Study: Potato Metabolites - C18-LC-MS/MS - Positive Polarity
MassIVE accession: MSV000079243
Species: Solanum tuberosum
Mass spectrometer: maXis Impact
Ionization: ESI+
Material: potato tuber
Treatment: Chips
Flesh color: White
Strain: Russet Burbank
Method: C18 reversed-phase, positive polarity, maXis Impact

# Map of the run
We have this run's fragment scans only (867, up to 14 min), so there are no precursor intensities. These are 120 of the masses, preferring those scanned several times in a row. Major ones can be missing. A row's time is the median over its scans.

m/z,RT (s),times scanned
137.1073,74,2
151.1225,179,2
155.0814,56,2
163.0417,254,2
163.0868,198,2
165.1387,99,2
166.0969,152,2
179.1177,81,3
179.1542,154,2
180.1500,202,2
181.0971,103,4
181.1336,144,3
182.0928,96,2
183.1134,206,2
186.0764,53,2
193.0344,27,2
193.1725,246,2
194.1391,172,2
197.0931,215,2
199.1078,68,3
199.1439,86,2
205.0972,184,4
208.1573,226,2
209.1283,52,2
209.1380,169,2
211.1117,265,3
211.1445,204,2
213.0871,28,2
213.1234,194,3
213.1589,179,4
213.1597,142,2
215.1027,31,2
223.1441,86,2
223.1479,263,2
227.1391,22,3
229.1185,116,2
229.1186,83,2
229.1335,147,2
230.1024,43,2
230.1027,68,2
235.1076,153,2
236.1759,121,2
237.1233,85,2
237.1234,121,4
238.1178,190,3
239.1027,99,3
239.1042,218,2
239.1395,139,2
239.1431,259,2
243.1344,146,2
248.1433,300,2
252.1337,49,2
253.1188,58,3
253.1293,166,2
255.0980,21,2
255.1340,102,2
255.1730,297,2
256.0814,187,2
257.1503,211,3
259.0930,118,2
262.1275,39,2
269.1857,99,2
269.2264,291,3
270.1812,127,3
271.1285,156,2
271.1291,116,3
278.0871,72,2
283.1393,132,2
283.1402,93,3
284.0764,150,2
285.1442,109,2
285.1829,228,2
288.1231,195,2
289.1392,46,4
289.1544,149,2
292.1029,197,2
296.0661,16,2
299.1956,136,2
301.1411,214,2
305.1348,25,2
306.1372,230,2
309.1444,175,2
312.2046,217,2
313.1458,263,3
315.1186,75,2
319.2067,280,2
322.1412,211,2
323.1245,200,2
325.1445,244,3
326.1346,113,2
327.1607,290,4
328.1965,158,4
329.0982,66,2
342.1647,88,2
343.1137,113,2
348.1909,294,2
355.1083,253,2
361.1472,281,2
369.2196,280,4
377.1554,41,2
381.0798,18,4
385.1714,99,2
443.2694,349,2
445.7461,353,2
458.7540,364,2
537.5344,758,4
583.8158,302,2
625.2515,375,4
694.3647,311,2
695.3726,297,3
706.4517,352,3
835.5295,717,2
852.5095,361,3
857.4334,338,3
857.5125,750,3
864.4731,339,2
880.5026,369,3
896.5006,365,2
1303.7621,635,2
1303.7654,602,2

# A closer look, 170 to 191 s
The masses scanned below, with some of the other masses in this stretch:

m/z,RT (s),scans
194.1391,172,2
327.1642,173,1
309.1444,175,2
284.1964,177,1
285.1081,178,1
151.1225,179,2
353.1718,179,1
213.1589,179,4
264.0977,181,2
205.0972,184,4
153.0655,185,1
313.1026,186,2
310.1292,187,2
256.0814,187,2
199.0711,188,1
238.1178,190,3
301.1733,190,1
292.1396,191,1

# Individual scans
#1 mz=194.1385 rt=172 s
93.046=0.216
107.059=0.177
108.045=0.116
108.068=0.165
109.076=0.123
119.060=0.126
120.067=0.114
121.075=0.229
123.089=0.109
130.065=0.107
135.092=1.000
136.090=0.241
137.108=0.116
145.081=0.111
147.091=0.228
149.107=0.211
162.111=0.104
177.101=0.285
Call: [M+H]+ of C9H15N5; best candidate, uncertain: Alvameline, CCn1nnc(C2=CCCN(C)C2)n1. A better scan would help confirm this.
Possible structures for C9H15N5 [M+H]+ (probability):
0.58 Alvameline, CCn1nnc(C2=CCCN(C)C2)n1
0.05 4-ethyl-5-pyrimidin-2-ylpyrazolidin-3-amine, CCC1C(N)NNC1c1ncccn1
0.03 4-ethyl-5-pyrimidin-5-ylpyrazolidin-3-amine, CCC1C(N)NNC1c1cncnc1
0.34 none of these
Fragment ions:
137.108 C8H13N2+ (loss of CH3N3)
121.075 C7H9N2+ (loss of C2H7N3)
119.060 C7H7N2+ (loss of C2H9N3)
109.076 C6H9N2+ (loss of C3H7N3)
108.068 C6H8N2+•
107.059 C6H7N2+ (loss of C3H9N3)

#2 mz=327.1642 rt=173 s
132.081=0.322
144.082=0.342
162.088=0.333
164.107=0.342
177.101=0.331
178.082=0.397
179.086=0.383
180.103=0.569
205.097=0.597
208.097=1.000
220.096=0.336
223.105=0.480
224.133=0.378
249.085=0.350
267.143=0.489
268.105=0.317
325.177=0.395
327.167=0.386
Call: Precursor loses C2H4O2 to 267.143. Low-mass fragments fit 144.082 C10H10N+, 132.081 C9H10N+.

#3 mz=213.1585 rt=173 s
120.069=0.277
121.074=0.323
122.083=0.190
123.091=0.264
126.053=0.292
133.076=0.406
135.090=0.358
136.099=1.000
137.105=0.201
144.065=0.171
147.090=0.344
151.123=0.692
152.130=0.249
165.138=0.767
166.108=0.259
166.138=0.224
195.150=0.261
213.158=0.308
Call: C11H21N2O2+; most likely C11H20N2O2 as [M+H]+. No structure assigned.

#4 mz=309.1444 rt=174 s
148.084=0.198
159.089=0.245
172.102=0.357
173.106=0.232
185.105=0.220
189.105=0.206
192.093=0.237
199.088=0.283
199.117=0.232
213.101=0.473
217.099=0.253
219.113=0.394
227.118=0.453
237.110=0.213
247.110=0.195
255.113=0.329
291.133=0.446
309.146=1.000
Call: C15H21N2O5+; most likely C15H20N2O5 as [M+H]+. No structure assigned.
Fragment ions:
309.146 C15H21N2O5+ (precursor)
291.133 C15H19N2O4+ (loss of H2O)
255.113 C15H15N2O2+ (loss of 3 H2O)
237.110 C13H17O4+ (loss of C2H4N2O)
227.118 C14H15N2O+
219.113 C12H15N2O2+ (loss of C3H6O3)
213.101 C13H13N2O+
199.088 C12H11N2O+
173.106 C11H13N2+

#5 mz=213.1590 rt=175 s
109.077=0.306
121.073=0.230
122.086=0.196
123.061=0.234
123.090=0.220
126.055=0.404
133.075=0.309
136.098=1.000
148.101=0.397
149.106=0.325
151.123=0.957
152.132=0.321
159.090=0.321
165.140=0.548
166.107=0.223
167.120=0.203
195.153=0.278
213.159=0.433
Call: Ion formula C11H21N2O2+; adduct and structure open. A better scan would help confirm this.

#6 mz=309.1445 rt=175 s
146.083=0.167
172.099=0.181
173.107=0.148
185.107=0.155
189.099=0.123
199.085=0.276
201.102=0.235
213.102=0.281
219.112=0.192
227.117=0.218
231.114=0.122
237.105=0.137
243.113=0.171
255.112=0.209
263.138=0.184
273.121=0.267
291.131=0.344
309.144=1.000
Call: C15H21N2O5+; most likely C15H20N2O5 as [M+H]+. No structure assigned.
Fragment ions:
309.144 C15H21N2O5+ (precursor)
273.121 C15H17N2O3+ (loss of 2 H2O)
263.138 C14H19N2O3+ (loss of CH2O2)
255.112 C15H15N2O2+ (loss of 3 H2O)
243.113 C14H15N2O2+
231.114 C13H15N2O2+ (loss of C2H6O3)
227.117 C14H15N2O+
219.112 C12H15N2O2+ (loss of C3H6O3)
213.102 C13H13N2O+
201.102 C12H13N2O+
199.085 C12H11N2O+
185.107 C12H13N2+
173.107 C11H13N2+
172.099 C11H12N2+•
146.083 C9H10N2+•

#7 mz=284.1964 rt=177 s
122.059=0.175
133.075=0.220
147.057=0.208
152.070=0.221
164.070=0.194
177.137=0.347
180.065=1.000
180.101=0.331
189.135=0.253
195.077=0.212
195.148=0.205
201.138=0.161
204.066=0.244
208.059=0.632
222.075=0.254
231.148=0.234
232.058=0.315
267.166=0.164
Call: No annotation.

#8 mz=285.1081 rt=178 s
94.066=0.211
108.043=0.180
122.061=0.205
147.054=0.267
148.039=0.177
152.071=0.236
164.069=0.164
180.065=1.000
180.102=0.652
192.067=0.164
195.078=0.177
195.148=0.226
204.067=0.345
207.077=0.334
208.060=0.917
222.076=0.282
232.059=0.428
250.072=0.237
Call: Ion formula C12H17N2O6+; adduct and structure open.
Fragment ions:
250.072 C12H12NO5+ (loss of H2O + NH3)
232.059 C12H10NO4+ (loss of 2 H2O + NH3)
222.076 C11H12NO4+ (loss of CH5NO2)
208.060 C10H10NO4+ (loss of C2H7NO2)
207.077 C10H11N2O3+ (loss of C2H6O3)
204.067 C11H10NO3+
192.067 C10H10NO3+ (loss of C2H7NO3)
180.102 C10H14NO2+
180.065 C9H10NO3+
152.071 C8H10NO2+
148.039 C8H6NO2+
147.054 C8H7N2O+
122.061 C7H8NO+
108.043 C6H6NO+
94.066 C6H8N+

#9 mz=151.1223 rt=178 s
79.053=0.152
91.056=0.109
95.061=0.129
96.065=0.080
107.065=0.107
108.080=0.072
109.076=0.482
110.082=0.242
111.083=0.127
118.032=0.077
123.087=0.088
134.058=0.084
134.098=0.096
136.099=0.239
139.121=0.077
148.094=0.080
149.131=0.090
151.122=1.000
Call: C9H15N2+; most likely C9H14N2 as [M+H]+. No structure assigned.

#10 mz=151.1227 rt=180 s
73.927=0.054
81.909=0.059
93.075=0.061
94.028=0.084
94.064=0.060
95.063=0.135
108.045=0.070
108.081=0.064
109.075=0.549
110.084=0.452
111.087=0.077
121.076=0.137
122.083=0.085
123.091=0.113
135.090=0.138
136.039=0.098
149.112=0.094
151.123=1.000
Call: C9H15N2+; most likely C9H14N2 as [M+H]+. No structure assigned.
Possible structures for C9H14N2 [M+H]+ (probability):
0.22 Diethylmethyl pyrazine, CCc1ncc(C)nc1CC
0.10 2-isobutyl-3-methylpyrazine, Cc1nccnc1CC(C)C
0.10 2,5-diethyl-3-methylpyrazine, CCc1cnc(CC)c(C)n1
0.58 none of these
Fragment ions:
151.123 C9H15N2+ (precursor)
123.091 C7H11N2+ (loss of C2H4)
122.083 C7H10N2+•
121.076 C7H9N2+ (loss of C2H6)
109.075 C6H9N2+ (loss of C3H6)
108.081 C7H10N+ (loss of C2H5N)
94.064 C6H8N+ (loss of C3H7N)

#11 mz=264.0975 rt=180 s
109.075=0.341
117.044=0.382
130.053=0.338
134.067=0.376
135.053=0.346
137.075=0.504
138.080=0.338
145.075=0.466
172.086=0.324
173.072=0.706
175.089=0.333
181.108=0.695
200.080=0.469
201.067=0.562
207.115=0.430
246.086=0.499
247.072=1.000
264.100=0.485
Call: Ion formula probably C12H14N3O4+.

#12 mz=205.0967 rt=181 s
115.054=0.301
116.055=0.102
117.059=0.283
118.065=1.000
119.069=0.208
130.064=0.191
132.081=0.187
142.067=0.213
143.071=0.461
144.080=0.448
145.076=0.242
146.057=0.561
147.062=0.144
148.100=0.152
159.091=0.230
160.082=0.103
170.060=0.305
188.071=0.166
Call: [M+H]+ of C11H12N2O2; best candidate, uncertain: Tryptophan, NC(Cc1c[nH]c2ccccc12)C(=O)O. Class: Indoles and derivatives.
Possible structures for C11H12N2O2 [M+H]+ (probability):
0.68 Tryptophan, NC(Cc1c[nH]c2ccccc12)C(=O)O
0.32 none of these
Fragment ions:
188.071 C11H10NO2+ (loss of NH3)
170.060 C11H8NO+ (loss of H2O + NH3)
159.091 C10H11N2+ (loss of CH2O2)
148.100 C9H12N2+•
145.076 C9H9N2+ (loss of C2H4O2)
144.080 C10H10N+ (loss of CH3NO2)
132.081 C9H10N+ (loss of C2H3NO2)
130.064 C9H8N+ (loss of C2H5NO2)
118.065 C8H8N+ (loss of C3H5NO2)
115.054 C9H7+ (loss of C2H6N2O2)

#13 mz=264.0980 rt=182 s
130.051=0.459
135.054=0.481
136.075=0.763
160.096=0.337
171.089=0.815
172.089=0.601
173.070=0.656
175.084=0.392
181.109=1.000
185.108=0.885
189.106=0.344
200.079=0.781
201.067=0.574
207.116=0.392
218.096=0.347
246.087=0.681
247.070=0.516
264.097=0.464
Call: C12H14N3O4+; most likely C12H13N3O4 as [M+H]+. No structure assigned.

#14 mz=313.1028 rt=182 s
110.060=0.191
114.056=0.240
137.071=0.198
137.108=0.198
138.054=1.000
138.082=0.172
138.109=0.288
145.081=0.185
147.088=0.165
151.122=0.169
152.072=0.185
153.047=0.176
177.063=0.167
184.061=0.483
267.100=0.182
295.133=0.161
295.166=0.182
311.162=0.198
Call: Ion formula probably C13H17N2O7+.
Possible structures for C13H16N2O7 [M+H]+ (probability):
0.13 O=C(Nc1ccccc1)ON=C1OC(CO)C(O)C(O)C1O
0.87 none of these
Fragment ions:
184.061 C8H10NO4+
152.072 C8H10NO2+
151.122 C9H15N2+
138.054 C7H8NO2+
137.108 C8H13N2+
137.071 C7H9N2O+
114.056 C5H8NO2+
110.060 C6H8NO+

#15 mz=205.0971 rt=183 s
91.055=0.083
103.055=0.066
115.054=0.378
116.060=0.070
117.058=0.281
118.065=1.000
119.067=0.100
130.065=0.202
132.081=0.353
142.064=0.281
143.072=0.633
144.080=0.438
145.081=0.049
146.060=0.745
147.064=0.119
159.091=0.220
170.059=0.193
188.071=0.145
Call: Putatively Tryptophan (C11H12N2O2, [M+H]+): NC(Cc1c[nH]c2ccccc12)C(=O)O.
Fragment ions:
188.071 C11H10NO2+ (loss of NH3)
170.059 C11H8NO+ (loss of H2O + NH3)
159.091 C10H11N2+ tryptophan immonium
146.060 C9H8NO+ (loss of C2H5NO)
144.080 C10H10N+ (loss of CH3NO2)
143.072 C10H9N+•
142.064 C10H8N+ (loss of CH5NO2)
132.081 C9H10N+ (loss of C2H3NO2)
130.065 C9H8N+ indolylmethyl (quinolinium)
118.065 C8H8N+ (loss of C3H5NO2)
117.058 C8H7N+•
115.054 C9H7+ (loss of C2H6N2O2)
91.055 C7H7+

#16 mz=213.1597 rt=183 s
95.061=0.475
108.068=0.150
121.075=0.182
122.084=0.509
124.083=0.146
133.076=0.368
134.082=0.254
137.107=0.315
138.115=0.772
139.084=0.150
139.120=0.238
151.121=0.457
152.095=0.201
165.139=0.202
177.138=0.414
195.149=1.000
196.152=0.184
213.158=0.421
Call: C11H21N2O2+; most likely C11H20N2O2 as [M+H]+. No structure assigned.
Fragment ions:
213.158 C11H21N2O2+ (precursor)
195.149 C11H19N2O+ (loss of H2O)
177.138 C11H17N2+ (loss of 2 H2O)
165.139 C10H17N2+ (loss of CH4O2)
152.095 C8H12N2O+•
137.107 C8H13N2+ (loss of C3H8O2)
133.076 C8H9N2+
122.084 C7H10N2+•
108.068 C6H8N2+•
95.061 C5H7N2+

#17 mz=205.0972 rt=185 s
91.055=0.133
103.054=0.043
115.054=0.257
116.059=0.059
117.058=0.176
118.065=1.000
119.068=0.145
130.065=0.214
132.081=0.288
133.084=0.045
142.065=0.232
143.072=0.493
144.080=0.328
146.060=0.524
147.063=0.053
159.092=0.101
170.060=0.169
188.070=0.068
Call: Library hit: Tryptophan; C11H12N2O2; [M+H]+; NC(Cc1c[nH]c2ccccc12)C(=O)O.
Fragment ions:
170.060 C11H8NO+ (loss of H2O + NH3)
159.092 C10H11N2+ tryptophan immonium
146.060 C9H8NO+ (loss of C2H5NO)
144.080 C10H10N+ (loss of CH3NO2)
143.072 C10H9N+•
142.065 C10H8N+ (loss of CH5NO2)
132.081 C9H10N+ (loss of C2H3NO2)
130.065 C9H8N+ indolylmethyl (quinolinium)
118.065 C8H8N+ (loss of C3H5NO2)
117.058 C8H7N+•
115.054 C9H7+ (loss of C2H6N2O2)
103.054 C8H7+
91.055 C7H7+

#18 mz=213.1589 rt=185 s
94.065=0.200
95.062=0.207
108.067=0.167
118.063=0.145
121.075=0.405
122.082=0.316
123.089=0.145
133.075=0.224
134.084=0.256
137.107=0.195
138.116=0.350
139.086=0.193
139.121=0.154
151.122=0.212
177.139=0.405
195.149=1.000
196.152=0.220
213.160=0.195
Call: Ion formula probably C11H21N2O2+.
Fragment ions:
195.149 C11H19N2O+ (loss of H2O)
177.139 C11H17N2+ (loss of 2 H2O)
151.122 C9H15N2+ (loss of C2H6O2)
139.086 C7H11N2O+ (loss of C4H10O)
137.107 C8H13N2+ (loss of C3H8O2)
134.084 C8H10N2+•
133.075 C8H9N2+
94.065 C6H8N+

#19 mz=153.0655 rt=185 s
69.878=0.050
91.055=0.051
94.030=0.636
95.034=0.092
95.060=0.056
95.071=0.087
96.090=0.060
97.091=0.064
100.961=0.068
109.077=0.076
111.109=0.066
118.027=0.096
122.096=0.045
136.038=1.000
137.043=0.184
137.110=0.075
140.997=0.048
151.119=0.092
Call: C7H9N2O2+; most likely C7H8N2O2 as [M+H]+. No structure assigned.
Fragment ions:
136.038 C7H6NO2+ (loss of NH3)
109.077 C6H9N2+ (loss of CO2)
95.060 C5H7N2+ (loss of C2H2O2)

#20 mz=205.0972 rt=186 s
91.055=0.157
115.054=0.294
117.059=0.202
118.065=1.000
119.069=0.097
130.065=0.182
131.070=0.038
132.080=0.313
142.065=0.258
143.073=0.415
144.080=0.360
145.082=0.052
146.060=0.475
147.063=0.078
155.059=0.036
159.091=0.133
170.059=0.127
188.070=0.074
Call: Putatively Tryptophan (C11H12N2O2, [M+H]+): NC(Cc1c[nH]c2ccccc12)C(=O)O.
Fragment ions:
188.070 C11H10NO2+ (loss of NH3)
170.059 C11H8NO+ (loss of H2O + NH3)
159.091 C10H11N2+ tryptophan immonium
146.060 C9H8NO+ (loss of C2H5NO)
144.080 C10H10N+ (loss of CH3NO2)
143.073 C10H9N+•
142.065 C10H8N+ (loss of CH5NO2)
132.080 C9H10N+ (loss of C2H3NO2)
130.065 C9H8N+ indolylmethyl (quinolinium)
118.065 C8H8N+ (loss of C3H5NO2)
115.054 C9H7+ (loss of C2H6N2O2)
91.055 C7H7+

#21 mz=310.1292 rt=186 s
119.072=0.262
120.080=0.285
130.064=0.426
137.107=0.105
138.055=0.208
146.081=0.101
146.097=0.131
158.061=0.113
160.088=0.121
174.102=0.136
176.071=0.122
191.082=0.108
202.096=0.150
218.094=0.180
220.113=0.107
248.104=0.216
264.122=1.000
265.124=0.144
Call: Low-mass fragments fit 146.097 C10H12N+, 146.081 C6H12NO3+, 120.080 C8H10N+. Often a marker: 120.080 (phenylalanine immonium); isomers are possible.

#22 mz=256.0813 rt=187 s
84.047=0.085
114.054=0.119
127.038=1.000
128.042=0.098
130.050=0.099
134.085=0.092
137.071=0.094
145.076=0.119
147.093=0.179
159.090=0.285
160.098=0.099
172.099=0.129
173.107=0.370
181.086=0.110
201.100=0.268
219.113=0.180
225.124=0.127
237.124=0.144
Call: C11H14NO6+; most likely C11H13NO6 as [M+H]+. No structure assigned.

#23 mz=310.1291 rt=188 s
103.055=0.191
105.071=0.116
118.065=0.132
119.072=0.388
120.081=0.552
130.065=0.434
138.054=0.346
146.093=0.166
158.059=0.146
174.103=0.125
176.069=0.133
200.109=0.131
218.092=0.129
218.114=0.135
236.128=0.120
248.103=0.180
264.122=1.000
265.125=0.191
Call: Ion formula probably C15H20NO6+. A better scan would help confirm this.
Fragment ions:
264.122 C14H18NO4+ (loss of CH2O2)
248.103 C14H16O4+•
236.128 C13H18NO3+ (loss of C2H2O3)
176.069 C10H10NO2+
174.103 C12H14O+•
158.059 C10H8NO+
138.054 C7H8NO2+
130.065 C9H8N+
120.081 C8H10N+
119.072 C8H9N+•
118.065 C8H8N+
103.055 C8H7+

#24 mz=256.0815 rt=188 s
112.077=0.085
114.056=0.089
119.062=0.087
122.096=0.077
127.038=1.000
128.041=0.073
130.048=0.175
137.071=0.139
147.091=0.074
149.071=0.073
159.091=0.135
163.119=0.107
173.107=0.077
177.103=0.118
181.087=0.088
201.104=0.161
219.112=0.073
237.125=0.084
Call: Ion formula probably C11H14NO6+.
Fragment ions:
181.087 C10H13O3+ (loss of CHNO3)
127.038 C6H7O3+
122.096 C8H12N+
112.077 C6H10NO+

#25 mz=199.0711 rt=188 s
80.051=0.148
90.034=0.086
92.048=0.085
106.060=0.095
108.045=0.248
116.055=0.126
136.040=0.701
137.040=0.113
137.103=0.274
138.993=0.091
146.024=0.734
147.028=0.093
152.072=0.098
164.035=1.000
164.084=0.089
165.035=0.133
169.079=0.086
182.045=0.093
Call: Ion formula C8H11N2O4+; adduct and structure open.
Possible structures for C8H7NO4 [M+NH4]+ (probability):
0.15 3-Aminophthalic acid, Nc1cccc(C(=O)O)c1C(=O)O
0.85 none of these
Fragment ions:
182.045 C8H8NO4+ (loss of NH3)
164.035 C8H6NO3+ (loss of H2O + NH3)
136.040 C7H6NO2+ (loss of CH5NO2)
108.045 C6H6NO+ (loss of C2H5NO3)
90.034 C6H4N+

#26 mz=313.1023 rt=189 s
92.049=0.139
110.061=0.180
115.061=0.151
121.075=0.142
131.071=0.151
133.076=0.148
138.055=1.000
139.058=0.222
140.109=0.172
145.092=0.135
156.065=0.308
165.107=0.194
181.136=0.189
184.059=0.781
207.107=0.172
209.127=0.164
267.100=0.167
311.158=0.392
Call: Precursor loses C5H7NO3 to 184.059. Low-mass fragments fit 133.076 C8H9N2+, 110.061 C6H8NO+.

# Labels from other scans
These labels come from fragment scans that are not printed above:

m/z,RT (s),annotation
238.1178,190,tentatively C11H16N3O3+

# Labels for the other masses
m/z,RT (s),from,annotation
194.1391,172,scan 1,"tentatively Alvameline, C9H15N5 [M+H]+"
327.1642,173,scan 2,not assigned
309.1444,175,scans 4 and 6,probably C15H20N2O5 [M+H]+
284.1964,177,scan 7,not assigned
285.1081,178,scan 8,C12H17N2O6+
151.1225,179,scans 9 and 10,probably C9H14N2 [M+H]+
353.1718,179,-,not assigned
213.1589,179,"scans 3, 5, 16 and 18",probably C11H20N2O2 [M+H]+
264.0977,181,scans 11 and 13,probably C12H13N3O4 [M+H]+
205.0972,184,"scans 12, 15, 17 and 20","putatively Tryptophan, C11H12N2O2 [M+H]+"
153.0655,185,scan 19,probably C7H8N2O2 [M+H]+
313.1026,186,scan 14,tentatively C13H17N2O7+
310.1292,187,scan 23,tentatively C15H20NO6+
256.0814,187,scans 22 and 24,probably C11H13NO6 [M+H]+
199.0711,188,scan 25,C8H11N2O4+
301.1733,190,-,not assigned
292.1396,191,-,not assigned